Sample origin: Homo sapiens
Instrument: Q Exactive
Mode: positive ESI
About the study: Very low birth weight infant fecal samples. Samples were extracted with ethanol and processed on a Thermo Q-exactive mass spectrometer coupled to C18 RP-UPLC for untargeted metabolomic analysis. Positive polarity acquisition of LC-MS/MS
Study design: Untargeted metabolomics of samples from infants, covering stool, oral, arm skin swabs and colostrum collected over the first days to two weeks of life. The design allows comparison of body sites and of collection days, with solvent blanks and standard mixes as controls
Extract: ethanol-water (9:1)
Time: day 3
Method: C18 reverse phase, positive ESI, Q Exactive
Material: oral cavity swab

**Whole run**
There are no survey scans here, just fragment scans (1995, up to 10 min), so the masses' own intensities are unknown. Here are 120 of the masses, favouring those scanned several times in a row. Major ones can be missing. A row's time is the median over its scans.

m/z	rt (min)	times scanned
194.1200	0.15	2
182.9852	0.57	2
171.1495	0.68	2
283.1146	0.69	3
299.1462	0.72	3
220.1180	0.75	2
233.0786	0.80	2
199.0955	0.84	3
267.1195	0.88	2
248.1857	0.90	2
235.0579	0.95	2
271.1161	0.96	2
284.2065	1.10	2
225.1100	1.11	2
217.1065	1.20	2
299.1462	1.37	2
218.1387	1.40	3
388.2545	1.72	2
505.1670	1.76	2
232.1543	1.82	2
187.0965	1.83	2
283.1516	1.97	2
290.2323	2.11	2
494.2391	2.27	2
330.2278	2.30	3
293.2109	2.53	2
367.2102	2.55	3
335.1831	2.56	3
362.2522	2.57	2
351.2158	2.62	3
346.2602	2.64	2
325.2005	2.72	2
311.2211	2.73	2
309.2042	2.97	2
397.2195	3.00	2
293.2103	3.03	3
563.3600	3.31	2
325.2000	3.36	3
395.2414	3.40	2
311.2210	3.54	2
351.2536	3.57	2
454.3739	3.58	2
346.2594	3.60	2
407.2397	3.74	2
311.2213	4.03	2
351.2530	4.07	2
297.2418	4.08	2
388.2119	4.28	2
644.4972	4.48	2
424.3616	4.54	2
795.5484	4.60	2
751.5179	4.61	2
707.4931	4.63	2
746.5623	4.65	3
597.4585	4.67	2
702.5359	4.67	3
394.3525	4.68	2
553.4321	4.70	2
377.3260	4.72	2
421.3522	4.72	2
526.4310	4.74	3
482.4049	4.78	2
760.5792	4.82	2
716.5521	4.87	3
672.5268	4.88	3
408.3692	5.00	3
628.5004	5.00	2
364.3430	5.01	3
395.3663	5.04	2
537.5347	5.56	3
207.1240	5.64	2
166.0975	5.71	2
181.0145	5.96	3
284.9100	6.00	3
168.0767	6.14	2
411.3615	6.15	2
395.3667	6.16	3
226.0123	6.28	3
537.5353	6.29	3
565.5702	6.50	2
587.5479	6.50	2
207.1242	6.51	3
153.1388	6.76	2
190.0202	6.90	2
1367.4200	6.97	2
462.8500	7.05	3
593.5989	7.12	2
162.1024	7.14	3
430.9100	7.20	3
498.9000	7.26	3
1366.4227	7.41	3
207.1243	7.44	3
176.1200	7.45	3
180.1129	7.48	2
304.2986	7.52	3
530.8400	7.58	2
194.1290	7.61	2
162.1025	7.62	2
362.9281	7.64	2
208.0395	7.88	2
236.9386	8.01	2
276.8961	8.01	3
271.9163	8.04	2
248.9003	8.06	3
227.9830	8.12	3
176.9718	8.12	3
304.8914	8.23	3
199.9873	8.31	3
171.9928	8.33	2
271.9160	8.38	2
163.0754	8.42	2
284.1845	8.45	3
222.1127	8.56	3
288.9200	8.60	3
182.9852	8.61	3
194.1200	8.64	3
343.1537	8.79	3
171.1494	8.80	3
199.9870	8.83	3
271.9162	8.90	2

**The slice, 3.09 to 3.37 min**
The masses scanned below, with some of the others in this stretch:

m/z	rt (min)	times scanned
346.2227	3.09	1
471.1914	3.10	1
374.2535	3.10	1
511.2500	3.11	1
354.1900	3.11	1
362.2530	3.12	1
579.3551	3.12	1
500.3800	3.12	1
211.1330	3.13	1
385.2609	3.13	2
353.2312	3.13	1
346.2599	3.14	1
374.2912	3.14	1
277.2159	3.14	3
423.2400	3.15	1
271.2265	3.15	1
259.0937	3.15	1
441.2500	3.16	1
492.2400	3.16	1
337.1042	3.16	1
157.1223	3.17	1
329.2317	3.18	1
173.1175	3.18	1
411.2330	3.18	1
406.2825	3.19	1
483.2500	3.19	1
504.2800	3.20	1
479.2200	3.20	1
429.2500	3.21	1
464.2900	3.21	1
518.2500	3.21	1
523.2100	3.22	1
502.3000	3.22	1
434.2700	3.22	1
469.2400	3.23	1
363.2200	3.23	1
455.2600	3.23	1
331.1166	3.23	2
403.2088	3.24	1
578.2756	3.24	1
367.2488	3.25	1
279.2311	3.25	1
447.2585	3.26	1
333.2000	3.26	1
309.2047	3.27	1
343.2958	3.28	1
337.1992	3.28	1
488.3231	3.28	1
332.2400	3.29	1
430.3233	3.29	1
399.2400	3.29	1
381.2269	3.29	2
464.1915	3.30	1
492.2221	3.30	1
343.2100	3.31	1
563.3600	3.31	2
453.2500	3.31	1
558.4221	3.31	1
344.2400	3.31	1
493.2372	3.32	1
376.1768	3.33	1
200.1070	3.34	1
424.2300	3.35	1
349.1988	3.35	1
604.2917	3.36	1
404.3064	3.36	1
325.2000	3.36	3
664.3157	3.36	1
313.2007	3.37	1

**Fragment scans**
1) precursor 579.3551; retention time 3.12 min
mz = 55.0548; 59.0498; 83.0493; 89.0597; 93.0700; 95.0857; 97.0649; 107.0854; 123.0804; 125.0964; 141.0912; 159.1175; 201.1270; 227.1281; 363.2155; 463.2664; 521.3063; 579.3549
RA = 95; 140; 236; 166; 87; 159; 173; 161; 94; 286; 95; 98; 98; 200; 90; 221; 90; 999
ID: Small ions: 159.1175 C12H15+, 107.0854 C8H11+, 95.0857 C7H11+, 93.0700 C7H9+, 89.0597 C4H9O2+, 59.0498 C3H7O+, 55.0548 C4H7+. Candidate ion formulas, none certain: C32H51O9+, score 0.17.

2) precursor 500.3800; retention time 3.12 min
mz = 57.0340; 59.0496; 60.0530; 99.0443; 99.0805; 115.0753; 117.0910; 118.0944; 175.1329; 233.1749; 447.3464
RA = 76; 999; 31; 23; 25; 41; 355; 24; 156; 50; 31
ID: Likely PPG (8), CC(O)COC(C)COC(C)COC(C)COC(C)COC(C)COC(C)COC(C)CO (C24H50O9, [M+NH4]+).
Assigned peaks:
m/z 233.1749 C12H25O4+
m/z 175.1329 C9H19O3+
m/z 117.0910 C6H13O2+
m/z 115.0753 C6H11O2+
m/z 59.0496 C3H7O+
m/z 57.0340 C3H5O+
Structure candidates for C24H50O9 [M+NH4]+, most likely first:
PPG (8), CC(O)COC(C)COC(C)COC(C)COC(C)COC(C)COC(C)COC(C)CO (0.72)
CC(O)COC(C)COC(C)COC(C)COCC(C)OCC(C)OCC(C)OCC(C)O (0.06)
something else (0.22)

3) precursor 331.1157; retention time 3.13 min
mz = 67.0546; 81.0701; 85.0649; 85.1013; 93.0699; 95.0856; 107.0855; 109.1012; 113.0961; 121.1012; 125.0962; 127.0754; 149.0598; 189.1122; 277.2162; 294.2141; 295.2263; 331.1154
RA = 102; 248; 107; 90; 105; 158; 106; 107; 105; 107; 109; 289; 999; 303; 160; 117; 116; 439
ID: Ion formula probably C18H19O6+. A better scan would help confirm this.
Assigned peaks:
m/z 331.1154 C18H19O6+ precursor
m/z 149.0598 C9H9O2+
m/z 127.0754 C7H11O2+
m/z 125.0962 C8H13O+
m/z 121.1012 C9H13+
m/z 113.0961 C7H13O+
m/z 109.1012 C8H13+
m/z 107.0855 C8H11+
m/z 95.0856 C7H11+
m/z 93.0699 C7H9+
m/z 85.1013 C6H13+
m/z 85.0649 C5H9O+
m/z 81.0701 C6H9+
m/z 67.0546 C5H7+

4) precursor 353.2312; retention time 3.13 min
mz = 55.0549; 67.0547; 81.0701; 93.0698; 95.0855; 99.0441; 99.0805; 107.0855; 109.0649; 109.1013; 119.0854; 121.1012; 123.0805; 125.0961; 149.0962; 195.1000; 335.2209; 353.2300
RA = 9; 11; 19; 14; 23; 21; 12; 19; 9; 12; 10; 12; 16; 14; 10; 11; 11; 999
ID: Ion formula C20H33O5+; adduct and structure open. A better scan would help confirm this.
Assigned peaks:
m/z 353.2300 C20H33O5+ precursor
m/z 335.2209 C20H31O4+
m/z 149.0962 C10H13O+
m/z 125.0961 C8H13O+
m/z 123.0805 C8H11O+
m/z 121.1012 C9H13+
m/z 119.0854 C9H11+
m/z 109.1013 C8H13+
m/z 109.0649 C7H9O+
m/z 107.0855 C8H11+
m/z 99.0805 C6H11O+
m/z 99.0441 C5H7O2+
m/z 95.0855 C7H11+
m/z 93.0698 C7H9+
m/z 81.0701 C6H9+
m/z 67.0547 C5H7+
m/z 55.0549 C4H7+

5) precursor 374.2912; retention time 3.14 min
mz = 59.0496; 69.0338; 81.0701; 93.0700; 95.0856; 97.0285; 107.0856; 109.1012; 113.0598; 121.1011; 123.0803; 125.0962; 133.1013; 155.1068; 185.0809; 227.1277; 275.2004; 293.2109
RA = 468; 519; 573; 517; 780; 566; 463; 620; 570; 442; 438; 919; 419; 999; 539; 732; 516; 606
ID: Ion formula probably C20H40NO5+.
Assigned peaks:
m/z 293.2109 C18H29O3+
m/z 275.2004 C18H27O2+
m/z 185.0809 C9H13O4+
m/z 155.1068 C9H15O2+
m/z 133.1013 C10H13+
m/z 125.0962 C8H13O+
m/z 123.0803 C8H11O+
m/z 121.1011 C9H13+
m/z 113.0598 C6H9O2+
m/z 109.1012 C8H13+
m/z 107.0856 C8H11+
m/z 97.0285 C5H5O2+
m/z 95.0856 C7H11+
m/z 93.0700 C7H9+
m/z 81.0701 C6H9+
m/z 69.0338 C4H5O+
m/z 59.0496 C3H7O+

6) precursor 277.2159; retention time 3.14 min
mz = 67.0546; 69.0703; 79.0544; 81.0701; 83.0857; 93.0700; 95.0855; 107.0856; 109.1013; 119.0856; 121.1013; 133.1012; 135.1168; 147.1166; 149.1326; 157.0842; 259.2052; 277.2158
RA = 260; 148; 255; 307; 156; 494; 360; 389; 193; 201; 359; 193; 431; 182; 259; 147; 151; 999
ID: Ion formula C18H29O2+; adduct and structure open.
Assigned peaks:
m/z 277.2158 C18H29O2+ precursor
m/z 259.2052 C18H27O+
m/z 149.1326 C11H17+
m/z 147.1166 C11H15+
m/z 135.1168 C10H15+
m/z 133.1012 C10H13+
m/z 121.1013 C9H13+
m/z 119.0856 C9H11+
m/z 109.1013 C8H13+
m/z 107.0856 C8H11+
m/z 95.0855 C7H11+
m/z 93.0700 C7H9+
m/z 83.0857 C6H11+
m/z 81.0701 C6H9+
m/z 79.0544 C6H7+
m/z 69.0703 C5H9+
m/z 67.0546 C5H7+

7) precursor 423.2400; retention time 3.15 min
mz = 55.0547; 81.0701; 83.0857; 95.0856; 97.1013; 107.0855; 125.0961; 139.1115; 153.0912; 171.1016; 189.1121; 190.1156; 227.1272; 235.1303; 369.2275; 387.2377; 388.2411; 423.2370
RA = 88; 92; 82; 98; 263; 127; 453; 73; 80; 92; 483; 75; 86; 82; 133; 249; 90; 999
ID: Small ions: 107.0855 C8H11+, 97.1013 C7H13+, 95.0856 C7H11+, 83.0857 C6H11+, 81.0701 C6H9+, 55.0547 C4H7+. Candidate ion formulas, none certain: C20H39O7S+, score 0.10; C24H31N4O3+, score 0.10; C23H35O7+, score 0.10.

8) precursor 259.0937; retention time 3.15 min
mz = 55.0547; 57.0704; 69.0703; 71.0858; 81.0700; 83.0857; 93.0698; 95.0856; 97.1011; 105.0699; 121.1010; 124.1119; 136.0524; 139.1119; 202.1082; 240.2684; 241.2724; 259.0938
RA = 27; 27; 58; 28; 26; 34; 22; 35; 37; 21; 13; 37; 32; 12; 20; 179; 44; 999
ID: Ion C13H16NaO4+, likely [M+Na]+ of C13H16O4; structure open.
Assigned peaks:
m/z 259.0938 C13H16NaO4+ precursor
m/z 139.1119 C9H15O+
m/z 136.0524 C8H8O2+•
m/z 121.1010 C9H13+
m/z 105.0699 C8H9+
m/z 97.1011 C7H13+
m/z 95.0856 C7H11+
m/z 93.0698 C7H9+
m/z 83.0857 C6H11+
m/z 81.0700 C6H9+
m/z 71.0858 C5H11+
m/z 69.0703 C5H9+
m/z 57.0704 C4H9+
m/z 55.0547 C4H7+

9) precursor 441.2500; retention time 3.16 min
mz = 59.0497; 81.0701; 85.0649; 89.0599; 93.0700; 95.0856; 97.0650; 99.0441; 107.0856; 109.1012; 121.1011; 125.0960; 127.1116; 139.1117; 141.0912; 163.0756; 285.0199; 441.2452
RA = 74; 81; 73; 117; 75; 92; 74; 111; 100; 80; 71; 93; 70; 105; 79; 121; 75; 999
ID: Ion formula probably C23H37O8+. Possibly formed in the source.
Assigned peaks:
m/z 441.2452 C23H37O8+ precursor
m/z 163.0756 C10H11O2+
m/z 141.0912 C8H13O2+
m/z 139.1117 C9H15O+
m/z 127.1116 C8H15O+
m/z 125.0960 C8H13O+
m/z 121.1011 C9H13+
m/z 109.1012 C8H13+
m/z 107.0856 C8H11+
m/z 99.0441 C5H7O2+
m/z 97.0650 C6H9O+
m/z 95.0856 C7H11+
m/z 93.0700 C7H9+
m/z 89.0599 C4H9O2+
m/z 85.0649 C5H9O+
m/z 81.0701 C6H9+
m/z 59.0497 C3H7O+

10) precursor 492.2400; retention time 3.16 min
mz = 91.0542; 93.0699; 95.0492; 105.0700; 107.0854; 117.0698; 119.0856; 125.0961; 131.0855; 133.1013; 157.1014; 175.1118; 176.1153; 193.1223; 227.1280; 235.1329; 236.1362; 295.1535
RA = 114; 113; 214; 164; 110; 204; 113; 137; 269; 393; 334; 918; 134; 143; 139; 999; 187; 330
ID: Ion C22H38NO11+, likely [M+NH4]+ of C22H34O11; structure open.
Assigned peaks:
m/z 295.1535 C16H23O5+
m/z 235.1329 C14H19O3+
m/z 227.1280 C12H19O4+
m/z 193.1223 C12H17O2+
m/z 175.1118 C12H15O+
m/z 157.1014 C12H13+
m/z 133.1013 C10H13+
m/z 131.0855 C10H11+
m/z 125.0961 C8H13O+
m/z 119.0856 C9H11+
m/z 117.0698 C9H9+
m/z 107.0854 C8H11+
m/z 105.0700 C8H9+
m/z 95.0492 C6H7O+
m/z 93.0699 C7H9+
m/z 91.0542 C7H7+

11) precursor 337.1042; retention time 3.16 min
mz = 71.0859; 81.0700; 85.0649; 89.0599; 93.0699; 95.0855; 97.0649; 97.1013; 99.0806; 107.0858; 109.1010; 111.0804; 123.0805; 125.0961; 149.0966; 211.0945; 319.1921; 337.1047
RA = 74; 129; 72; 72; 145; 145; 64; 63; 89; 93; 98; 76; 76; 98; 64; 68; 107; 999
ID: Ion formula probably C15H22KO6+.
Assigned peaks:
m/z 337.1047 C15H22KO6+ precursor
m/z 149.0966 C10H13O+
m/z 125.0961 C8H13O+
m/z 123.0805 C8H11O+
m/z 111.0804 C7H11O+
m/z 109.1010 C8H13+
m/z 107.0858 C8H11+
m/z 99.0806 C6H11O+
m/z 97.1013 C7H13+
m/z 97.0649 C6H9O+
m/z 95.0855 C7H11+
m/z 93.0699 C7H9+
m/z 89.0599 C4H9O2+
m/z 85.0649 C5H9O+
m/z 81.0700 C6H9+
m/z 71.0859 C5H11+

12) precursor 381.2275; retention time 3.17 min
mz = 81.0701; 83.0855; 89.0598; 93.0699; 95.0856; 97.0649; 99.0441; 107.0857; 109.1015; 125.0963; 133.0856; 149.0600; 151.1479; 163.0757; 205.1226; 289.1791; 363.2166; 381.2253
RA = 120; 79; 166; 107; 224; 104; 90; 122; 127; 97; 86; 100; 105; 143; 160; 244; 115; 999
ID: Tentatively the lipid MG 18:5;O2 (C21H32O6, [M+H]+). A better scan would help confirm this.
Assigned peaks:
m/z 381.2253 C21H33O6+ precursor
m/z 363.2166 C21H31O5+
m/z 289.1791 C18H25O3+
m/z 205.1226 C13H17O2+
m/z 163.0757 C10H11O2+
m/z 151.1479 C11H19+
m/z 149.0600 C9H9O2+
m/z 125.0963 C8H13O+
m/z 109.1015 C8H13+
m/z 107.0857 C8H11+
m/z 99.0441 C5H7O2+
m/z 97.0649 C6H9O+
m/z 95.0856 C7H11+
m/z 93.0699 C7H9+
m/z 83.0855 C6H11+
m/z 81.0701 C6H9+

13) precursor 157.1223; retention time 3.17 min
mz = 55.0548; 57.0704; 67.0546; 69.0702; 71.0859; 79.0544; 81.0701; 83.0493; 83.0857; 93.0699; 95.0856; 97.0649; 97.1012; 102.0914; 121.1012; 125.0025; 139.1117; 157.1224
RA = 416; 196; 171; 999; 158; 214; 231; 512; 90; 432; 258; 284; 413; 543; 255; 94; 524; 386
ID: Ion C9H17O2+, likely [M+H]+ of C9H16O2; structure open.
Assigned peaks:
m/z 157.1224 C9H17O2+ precursor
m/z 139.1117 C9H15O+
m/z 121.1012 C9H13+
m/z 97.1012 C7H13+
m/z 97.0649 C6H9O+
m/z 95.0856 C7H11+
m/z 93.0699 C7H9+
m/z 83.0857 C6H11+
m/z 83.0493 C5H7O+
m/z 81.0701 C6H9+
m/z 79.0544 C6H7+
m/z 71.0859 C5H11+
m/z 69.0702 C5H9+
m/z 67.0546 C5H7+
m/z 57.0704 C4H9+
m/z 55.0548 C4H7+

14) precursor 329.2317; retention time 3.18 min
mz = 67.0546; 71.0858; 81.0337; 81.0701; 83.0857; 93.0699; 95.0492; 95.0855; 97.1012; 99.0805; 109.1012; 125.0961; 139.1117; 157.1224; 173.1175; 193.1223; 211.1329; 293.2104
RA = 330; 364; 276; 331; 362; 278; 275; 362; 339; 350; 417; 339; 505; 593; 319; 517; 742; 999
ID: Ion C18H33O5+, likely [M+H]+ of C18H32O5; structure open.
Assigned peaks:
m/z 293.2104 C18H29O3+
m/z 211.1329 C12H19O3+
m/z 173.1175 C9H17O3+
m/z 157.1224 C9H17O2+
m/z 139.1117 C9H15O+
m/z 125.0961 C8H13O+
m/z 109.1012 C8H13+
m/z 99.0805 C6H11O+
m/z 97.1012 C7H13+
m/z 95.0855 C7H11+
m/z 95.0492 C6H7O+
m/z 93.0699 C7H9+
m/z 83.0857 C6H11+
m/z 81.0701 C6H9+
m/z 81.0337 C5H5O+
m/z 71.0858 C5H11+
m/z 67.0546 C5H7+

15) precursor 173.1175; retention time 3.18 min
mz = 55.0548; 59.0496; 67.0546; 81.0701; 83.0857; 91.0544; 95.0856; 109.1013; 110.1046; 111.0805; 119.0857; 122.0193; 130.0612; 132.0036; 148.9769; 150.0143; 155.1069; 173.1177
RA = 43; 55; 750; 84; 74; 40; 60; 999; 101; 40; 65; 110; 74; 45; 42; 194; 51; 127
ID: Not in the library, but it fragments like FA 9:2 offset by +18.0106 = +H2O. 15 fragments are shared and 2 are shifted. Ion formula C9H17O3+. The formula is firmer than the structure.
Assigned peaks:
m/z 173.1177 C9H17O3+ precursor
m/z 155.1069 C9H15O2+
m/z 119.0857 C9H11+
m/z 111.0805 C7H11O+
m/z 109.1013 C8H13+
m/z 95.0856 C7H11+
m/z 91.0544 C7H7+
m/z 83.0857 C6H11+
m/z 81.0701 C6H9+
m/z 67.0546 C5H7+
m/z 59.0496 C3H7O+
m/z 55.0548 C4H7+

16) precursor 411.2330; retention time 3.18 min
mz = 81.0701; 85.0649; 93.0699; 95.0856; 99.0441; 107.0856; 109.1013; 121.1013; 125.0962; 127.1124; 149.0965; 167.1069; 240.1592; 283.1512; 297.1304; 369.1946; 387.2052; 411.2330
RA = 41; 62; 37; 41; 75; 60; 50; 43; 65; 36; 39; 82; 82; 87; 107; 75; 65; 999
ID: Small ions: 121.1013 C9H13+, 109.1013 C8H13+, 107.0856 C8H11+, 95.0856 C7H11+, 93.0699 C7H9+, 81.0701 C6H9+. Candidate ion formulas, none certain: C17H35N2O9+, score 0.09.

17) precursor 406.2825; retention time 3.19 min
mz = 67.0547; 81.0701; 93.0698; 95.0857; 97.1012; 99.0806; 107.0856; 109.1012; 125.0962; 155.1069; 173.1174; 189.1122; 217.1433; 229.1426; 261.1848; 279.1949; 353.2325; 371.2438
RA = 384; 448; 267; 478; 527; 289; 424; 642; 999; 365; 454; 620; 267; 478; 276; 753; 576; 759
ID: Ion formula probably C20H40NO7+. Another ion of the same compound would help confirm this.
Assigned peaks:
m/z 371.2438 C20H35O6+
m/z 353.2325 C20H33O5+
m/z 279.1949 C17H27O3+
m/z 261.1848 C17H25O2+
m/z 229.1426 C12H21O4+
m/z 217.1433 C11H21O4+
m/z 189.1122 C9H17O4+
m/z 173.1174 C9H17O3+
m/z 155.1069 C9H15O2+
m/z 125.0962 C8H13O+
m/z 109.1012 C8H13+
m/z 107.0856 C8H11+
m/z 99.0806 C6H11O+
m/z 97.1012 C7H13+
m/z 95.0857 C7H11+
m/z 93.0698 C7H9+
m/z 81.0701 C6H9+
m/z 67.0547 C5H7+

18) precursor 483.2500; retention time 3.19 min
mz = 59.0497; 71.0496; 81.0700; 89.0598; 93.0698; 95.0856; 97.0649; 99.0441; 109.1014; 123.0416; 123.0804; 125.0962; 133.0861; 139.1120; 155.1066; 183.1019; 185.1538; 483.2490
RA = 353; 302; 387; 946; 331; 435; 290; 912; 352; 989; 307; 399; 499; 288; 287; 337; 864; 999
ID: Small ions: 109.1014 C8H13+, 95.0856 C7H11+, 93.0698 C7H9+, 89.0598 C4H9O2+, 81.0700 C6H9+, 59.0497 C3H7O+.

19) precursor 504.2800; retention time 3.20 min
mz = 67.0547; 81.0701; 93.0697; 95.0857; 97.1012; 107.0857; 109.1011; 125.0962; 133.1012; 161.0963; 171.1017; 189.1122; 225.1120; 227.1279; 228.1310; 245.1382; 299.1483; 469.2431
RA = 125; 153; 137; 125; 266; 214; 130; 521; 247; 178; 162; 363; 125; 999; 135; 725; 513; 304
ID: Precursor loses H2O + NH3 to 469.2431. Small ions: 133.1012 C10H13+, 109.1011 C8H13+, 107.0857 C8H11+, 97.1012 C7H13+, 95.0857 C7H11+, 93.0697 C7H9+, 81.0701 C6H9+, 67.0547 C5H7+. Candidate ion formulas, none certain: C24H42NO10+, score 0.39.

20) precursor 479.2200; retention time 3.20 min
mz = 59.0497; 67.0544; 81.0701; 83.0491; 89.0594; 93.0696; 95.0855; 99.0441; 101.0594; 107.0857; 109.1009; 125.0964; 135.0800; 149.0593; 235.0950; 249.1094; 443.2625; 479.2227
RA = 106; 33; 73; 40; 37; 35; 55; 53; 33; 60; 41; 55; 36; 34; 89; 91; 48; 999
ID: Small ions: 109.1009 C8H13+, 107.0857 C8H11+, 95.0855 C7H11+, 93.0696 C7H9+, 89.0594 C4H9O2+, 81.0701 C6H9+, 67.0544 C5H7+, 59.0497 C3H7O+.

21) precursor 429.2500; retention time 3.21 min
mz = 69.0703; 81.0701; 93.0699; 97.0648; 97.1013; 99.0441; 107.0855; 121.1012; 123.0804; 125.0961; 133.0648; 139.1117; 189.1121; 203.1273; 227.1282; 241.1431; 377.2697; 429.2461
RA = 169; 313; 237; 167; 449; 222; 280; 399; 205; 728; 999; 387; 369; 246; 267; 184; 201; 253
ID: Ion formula C22H37O8+; adduct and structure open. A better scan would help confirm this.
Assigned peaks:
m/z 429.2461 C22H37O8+ precursor
m/z 241.1431 C13H21O4+
m/z 227.1282 C12H19O4+
m/z 203.1273 C10H19O4+
m/z 189.1121 C9H17O4+
m/z 139.1117 C9H15O+
m/z 133.0648 C9H9O+
m/z 125.0961 C8H13O+
m/z 123.0804 C8H11O+
m/z 121.1012 C9H13+
m/z 107.0855 C8H11+
m/z 99.0441 C5H7O2+
m/z 97.1013 C7H13+
m/z 97.0648 C6H9O+
m/z 93.0699 C7H9+
m/z 81.0701 C6H9+
m/z 69.0703 C5H9+

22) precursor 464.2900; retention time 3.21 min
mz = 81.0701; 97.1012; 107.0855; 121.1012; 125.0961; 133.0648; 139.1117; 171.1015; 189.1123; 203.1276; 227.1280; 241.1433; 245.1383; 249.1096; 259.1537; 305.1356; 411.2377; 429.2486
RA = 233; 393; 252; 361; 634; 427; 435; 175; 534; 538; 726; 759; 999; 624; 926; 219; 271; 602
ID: Small ions: 121.1012 C9H13+, 107.0855 C8H11+, 97.1012 C7H13+, 81.0701 C6H9+.

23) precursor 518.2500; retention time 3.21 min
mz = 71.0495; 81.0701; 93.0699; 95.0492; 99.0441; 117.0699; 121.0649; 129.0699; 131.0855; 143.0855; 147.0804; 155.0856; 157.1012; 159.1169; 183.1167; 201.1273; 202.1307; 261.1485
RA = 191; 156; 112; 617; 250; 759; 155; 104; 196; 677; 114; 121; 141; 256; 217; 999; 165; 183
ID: Small ions: 159.1169 C12H15+, 157.1012 C12H13+, 155.0856 C12H11+, 143.0855 C11H11+, 131.0855 C10H11+, 129.0699 C10H9+, 117.0699 C9H9+, 93.0699 C7H9+, 81.0701 C6H9+.

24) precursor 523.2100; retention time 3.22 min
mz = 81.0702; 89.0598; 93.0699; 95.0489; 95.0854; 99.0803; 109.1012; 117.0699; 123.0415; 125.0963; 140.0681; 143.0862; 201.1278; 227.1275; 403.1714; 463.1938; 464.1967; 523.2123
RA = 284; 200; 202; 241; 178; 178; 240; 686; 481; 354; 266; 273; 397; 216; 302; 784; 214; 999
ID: Small ions: 143.0862 C11H11+, 117.0699 C9H9+, 109.1012 C8H13+, 95.0854 C7H11+, 93.0699 C7H9+, 89.0598 C4H9O2+, 81.0702 C6H9+.

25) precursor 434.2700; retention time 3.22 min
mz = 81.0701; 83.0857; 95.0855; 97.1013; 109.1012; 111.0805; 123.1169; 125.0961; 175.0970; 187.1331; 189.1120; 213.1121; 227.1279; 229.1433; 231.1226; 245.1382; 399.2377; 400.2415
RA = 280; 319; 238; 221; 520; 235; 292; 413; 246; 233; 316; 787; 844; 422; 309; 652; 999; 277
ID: Small ions: 123.1169 C9H15+, 109.1012 C8H13+, 97.1013 C7H13+, 95.0855 C7H11+, 83.0857 C6H11+, 81.0701 C6H9+.

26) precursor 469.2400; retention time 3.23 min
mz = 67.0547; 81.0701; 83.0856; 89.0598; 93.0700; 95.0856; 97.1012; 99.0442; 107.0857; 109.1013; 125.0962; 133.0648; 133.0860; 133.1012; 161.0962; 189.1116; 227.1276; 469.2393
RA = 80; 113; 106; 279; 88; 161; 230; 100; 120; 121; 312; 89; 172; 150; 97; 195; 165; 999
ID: Ion C22H38NaO9+, likely [M+Na]+ of C22H38O9; structure open. A better scan would help confirm this.
Assigned peaks:
m/z 469.2393 C22H38NaO9+ precursor
m/z 227.1276 C12H19O4+
m/z 189.1116 C9H17O4+
m/z 161.0962 C11H13O+
m/z 133.1012 C10H13+
m/z 133.0860 C6H13O3+
m/z 133.0648 C9H9O+
m/z 125.0962 C8H13O+
m/z 109.1013 C8H13+
m/z 107.0857 C8H11+
m/z 99.0442 C5H7O2+
m/z 97.1012 C7H13+
m/z 95.0856 C7H11+
m/z 93.0700 C7H9+
m/z 89.0598 C4H9O2+
m/z 83.0856 C6H11+
m/z 81.0701 C6H9+
m/z 67.0547 C5H7+

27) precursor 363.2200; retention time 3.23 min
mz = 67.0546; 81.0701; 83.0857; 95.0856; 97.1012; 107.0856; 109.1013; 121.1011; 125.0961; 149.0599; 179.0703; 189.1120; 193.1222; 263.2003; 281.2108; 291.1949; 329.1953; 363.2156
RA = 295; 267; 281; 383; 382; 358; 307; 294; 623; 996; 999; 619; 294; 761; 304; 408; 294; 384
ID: Ion C21H31O5+, likely [M+H]+ of C21H30O5; structure open.
Assigned peaks:
m/z 363.2156 C21H31O5+ precursor
m/z 291.1949 C18H27O3+
m/z 281.2108 C17H29O3+
m/z 263.2003 C17H27O2+
m/z 193.1222 C12H17O2+
m/z 189.1120 C9H17O4+
m/z 179.0703 C10H11O3+
m/z 149.0599 C9H9O2+
m/z 125.0961 C8H13O+
m/z 121.1011 C9H13+
m/z 109.1013 C8H13+
m/z 107.0856 C8H11+
m/z 97.1012 C7H13+
m/z 95.0856 C7H11+
m/z 83.0857 C6H11+
m/z 81.0701 C6H9+
m/z 67.0546 C5H7+

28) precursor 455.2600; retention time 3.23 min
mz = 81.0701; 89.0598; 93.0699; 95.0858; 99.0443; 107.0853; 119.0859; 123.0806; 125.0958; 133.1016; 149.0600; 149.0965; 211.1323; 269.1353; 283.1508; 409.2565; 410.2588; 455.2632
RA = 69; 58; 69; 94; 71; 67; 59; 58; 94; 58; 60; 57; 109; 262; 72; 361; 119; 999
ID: Ion formula probably C22H40NaO8+. Another ion of the same compound would help confirm this.
Assigned peaks:
m/z 455.2632 C22H40NaO8+ precursor
m/z 409.2565 C21H38NaO6+
m/z 283.1508 C13H24NaO5+
m/z 269.1353 C12H22NaO5+
m/z 211.1323 C12H19O3+
m/z 149.0965 C10H13O+
m/z 149.0600 C9H9O2+
m/z 133.1016 C10H13+
m/z 125.0958 C8H13O+
m/z 123.0806 C8H11O+
m/z 119.0859 C9H11+
m/z 107.0853 C8H11+
m/z 99.0443 C5H7O2+
m/z 95.0858 C7H11+
m/z 93.0699 C7H9+
m/z 89.0598 C4H9O2+
m/z 81.0701 C6H9+

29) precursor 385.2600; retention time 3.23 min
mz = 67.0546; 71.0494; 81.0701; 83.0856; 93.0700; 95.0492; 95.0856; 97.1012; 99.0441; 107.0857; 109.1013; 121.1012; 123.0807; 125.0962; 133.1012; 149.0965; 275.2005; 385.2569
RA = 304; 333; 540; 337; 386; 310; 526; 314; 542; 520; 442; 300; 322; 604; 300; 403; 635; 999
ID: Ion formula C21H37O6+; adduct and structure open. Another ion of the same compound would help confirm this.
Assigned peaks:
m/z 385.2569 C21H37O6+ precursor
m/z 275.2005 C18H27O2+
m/z 149.0965 C10H13O+
m/z 133.1012 C10H13+
m/z 125.0962 C8H13O+
m/z 123.0807 C8H11O+
m/z 121.1012 C9H13+
m/z 109.1013 C8H13+
m/z 107.0857 C8H11+
m/z 99.0441 C5H7O2+
m/z 97.1012 C7H13+
m/z 95.0856 C7H11+
m/z 95.0492 C6H7O+
m/z 93.0700 C7H9+
m/z 83.0856 C6H11+
m/z 81.0701 C6H9+
m/z 71.0494 C4H7O+
m/z 67.0546 C5H7+

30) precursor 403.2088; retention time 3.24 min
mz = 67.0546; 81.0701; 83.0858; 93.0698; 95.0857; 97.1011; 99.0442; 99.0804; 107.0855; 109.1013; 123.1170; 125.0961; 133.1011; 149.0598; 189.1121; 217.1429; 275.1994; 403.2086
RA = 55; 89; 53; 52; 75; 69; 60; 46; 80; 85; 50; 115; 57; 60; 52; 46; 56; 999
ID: Comes out with scan 12, and the two masses fit one molecule, C21H32O6, as [M+H]+ there and [M+Na]+ here. Tentatively the lipid MG 18:5;O2 (C21H32O6, [M+Na]+). Another ion of the same compound would help confirm this.
Assigned peaks:
m/z 403.2086 C21H32NaO6+ precursor
m/z 217.1429 C11H21O4+
m/z 189.1121 C9H17O4+
m/z 149.0598 C9H9O2+
m/z 133.1011 C10H13+
m/z 125.0961 C8H13O+
m/z 123.1170 C9H15+
m/z 109.1013 C8H13+
m/z 107.0855 C8H11+
m/z 99.0804 C6H11O+
m/z 99.0442 C5H7O2+
m/z 97.1011 C7H13+
m/z 95.0857 C7H11+
m/z 93.0698 C7H9+
m/z 83.0858 C6H11+
m/z 81.0701 C6H9+
m/z 67.0546 C5H7+

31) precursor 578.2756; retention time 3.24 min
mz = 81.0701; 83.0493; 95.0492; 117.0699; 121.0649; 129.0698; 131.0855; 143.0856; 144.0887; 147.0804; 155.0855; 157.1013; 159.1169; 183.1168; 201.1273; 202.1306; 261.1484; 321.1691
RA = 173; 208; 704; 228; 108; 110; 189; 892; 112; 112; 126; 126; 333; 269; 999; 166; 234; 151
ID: Ion C26H44NO13+, likely [M+NH4]+ of C26H40O13; structure open. A better scan would help confirm this.
Assigned peaks:
m/z 321.1691 C18H25O5+
m/z 261.1484 C16H21O3+
m/z 201.1273 C14H17O+
m/z 183.1168 C14H15+
m/z 159.1169 C12H15+
m/z 157.1013 C12H13+
m/z 155.0855 C12H11+
m/z 147.0804 C10H11O+
m/z 143.0856 C11H11+
m/z 131.0855 C10H11+
m/z 129.0698 C10H9+
m/z 121.0649 C8H9O+
m/z 117.0699 C9H9+
m/z 95.0492 C6H7O+
m/z 83.0493 C5H7O+
m/z 81.0701 C6H9+

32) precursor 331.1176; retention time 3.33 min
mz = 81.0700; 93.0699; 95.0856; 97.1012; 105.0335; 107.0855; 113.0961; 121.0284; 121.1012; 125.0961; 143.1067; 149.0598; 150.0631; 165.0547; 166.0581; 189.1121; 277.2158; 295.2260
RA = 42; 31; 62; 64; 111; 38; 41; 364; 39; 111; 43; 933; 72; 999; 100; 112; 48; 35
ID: Ion C18H19O6+, likely [M+H]+ of C18H18O6; structure open.
Assigned peaks:
m/z 165.0547 C9H9O3+
m/z 149.0598 C9H9O2+
m/z 125.0961 C8H13O+
m/z 121.0284 C7H5O2+
m/z 113.0961 C7H13O+
m/z 105.0335 C7H5O+
m/z 97.1012 C7H13+
m/z 95.0856 C7H11+
m/z 81.0700 C6H9+
Structure candidates for C18H18O6 [M+H]+, most likely first:
O=C(OCCOCCOC(=O)c1ccc(O)cc1)c1ccccc1 (in silico) (0.15)
O=C(OCCOCCOC(=O)c1ccccc1O)c1ccccc1 (in silico) (0.03)
something else (0.82)

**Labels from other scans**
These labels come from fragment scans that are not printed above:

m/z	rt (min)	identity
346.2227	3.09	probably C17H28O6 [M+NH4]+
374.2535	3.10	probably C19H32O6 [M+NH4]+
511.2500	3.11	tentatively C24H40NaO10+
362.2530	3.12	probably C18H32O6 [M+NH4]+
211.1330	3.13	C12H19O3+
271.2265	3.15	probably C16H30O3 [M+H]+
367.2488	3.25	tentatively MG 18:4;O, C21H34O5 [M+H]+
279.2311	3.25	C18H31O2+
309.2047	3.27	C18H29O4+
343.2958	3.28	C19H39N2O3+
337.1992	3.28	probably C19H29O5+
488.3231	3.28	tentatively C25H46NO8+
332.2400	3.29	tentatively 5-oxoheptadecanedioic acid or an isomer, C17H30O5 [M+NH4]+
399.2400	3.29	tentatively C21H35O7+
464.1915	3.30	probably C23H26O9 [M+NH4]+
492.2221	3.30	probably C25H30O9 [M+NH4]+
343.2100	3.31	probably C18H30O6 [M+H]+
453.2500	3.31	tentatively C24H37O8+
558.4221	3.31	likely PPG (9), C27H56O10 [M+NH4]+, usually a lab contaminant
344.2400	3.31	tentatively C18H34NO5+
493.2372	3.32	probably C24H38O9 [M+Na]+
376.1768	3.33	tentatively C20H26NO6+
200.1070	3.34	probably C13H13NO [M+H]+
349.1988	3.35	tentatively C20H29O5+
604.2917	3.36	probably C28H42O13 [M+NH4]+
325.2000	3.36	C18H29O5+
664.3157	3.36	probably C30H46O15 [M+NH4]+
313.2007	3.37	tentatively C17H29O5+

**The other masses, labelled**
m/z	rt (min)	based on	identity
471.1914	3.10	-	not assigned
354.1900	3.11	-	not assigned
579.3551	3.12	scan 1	not assigned
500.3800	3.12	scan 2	likely PPG (8), C24H50O9 [M+NH4]+, usually a lab contaminant
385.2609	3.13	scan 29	probably C21H37O6+
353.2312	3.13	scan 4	probably C20H33O5+
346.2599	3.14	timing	probably [M+NH4]+ of the molecule that gives 329.2317 (C18H32O5)
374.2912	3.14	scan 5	tentatively C20H40NO5+
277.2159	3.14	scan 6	C18H29O2+
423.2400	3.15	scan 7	not assigned
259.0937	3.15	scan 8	probably C13H16O4 [M+Na]+
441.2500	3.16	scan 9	tentatively C23H37O8+
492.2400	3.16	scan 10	probably C22H34O11 [M+NH4]+
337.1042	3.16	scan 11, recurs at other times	tentatively C15H22KO6+ (perhaps background, or a peak's tail)
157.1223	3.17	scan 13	probably C9H16O2 [M+H]+
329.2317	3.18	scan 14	probably C18H32O5 [M+H]+
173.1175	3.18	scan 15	C9H17O3+
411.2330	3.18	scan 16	not assigned
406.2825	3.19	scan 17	tentatively C20H40NO7+
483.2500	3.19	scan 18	not assigned
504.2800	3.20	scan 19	not assigned
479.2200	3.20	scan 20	not assigned
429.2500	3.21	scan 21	probably C22H37O8+
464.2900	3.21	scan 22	not assigned
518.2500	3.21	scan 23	not assigned
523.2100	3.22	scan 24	not assigned
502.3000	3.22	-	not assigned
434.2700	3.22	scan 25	not assigned
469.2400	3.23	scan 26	probably C22H38O9 [M+Na]+
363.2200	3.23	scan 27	probably C21H30O5 [M+H]+
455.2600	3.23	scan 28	tentatively C22H40NaO8+
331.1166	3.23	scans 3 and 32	probably C18H18O6 [M+H]+
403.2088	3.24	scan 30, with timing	probably [M+Na]+ of the molecule that gives 381.2269 (tentatively MG 18:5;O2)
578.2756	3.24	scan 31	probably C26H40O13 [M+NH4]+
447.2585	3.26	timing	probably [M+H]+ of the molecule that gives 469.2400 (C22H38O9)
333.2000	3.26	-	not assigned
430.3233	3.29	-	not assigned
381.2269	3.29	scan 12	tentatively MG 18:5;O2, C21H32O6 [M+H]+
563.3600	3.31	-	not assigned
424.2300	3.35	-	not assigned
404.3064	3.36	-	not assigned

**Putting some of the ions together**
- At 3.18 min, 2 masses probably come from one molecule, C18H32O5: 329.2317 [M+H]+ and 346.2599 [M+NH4]+.
- At 3.23 min, 2 masses probably come from one molecule, C22H38O9: 469.2400 [M+Na]+ and 447.2585 [M+H]+.
- At 3.29 min, 2 masses probably come from one molecule, tentatively MG 18:5;O2 (C21H32O6): 381.2269 [M+H]+ and 403.2088 [M+Na]+.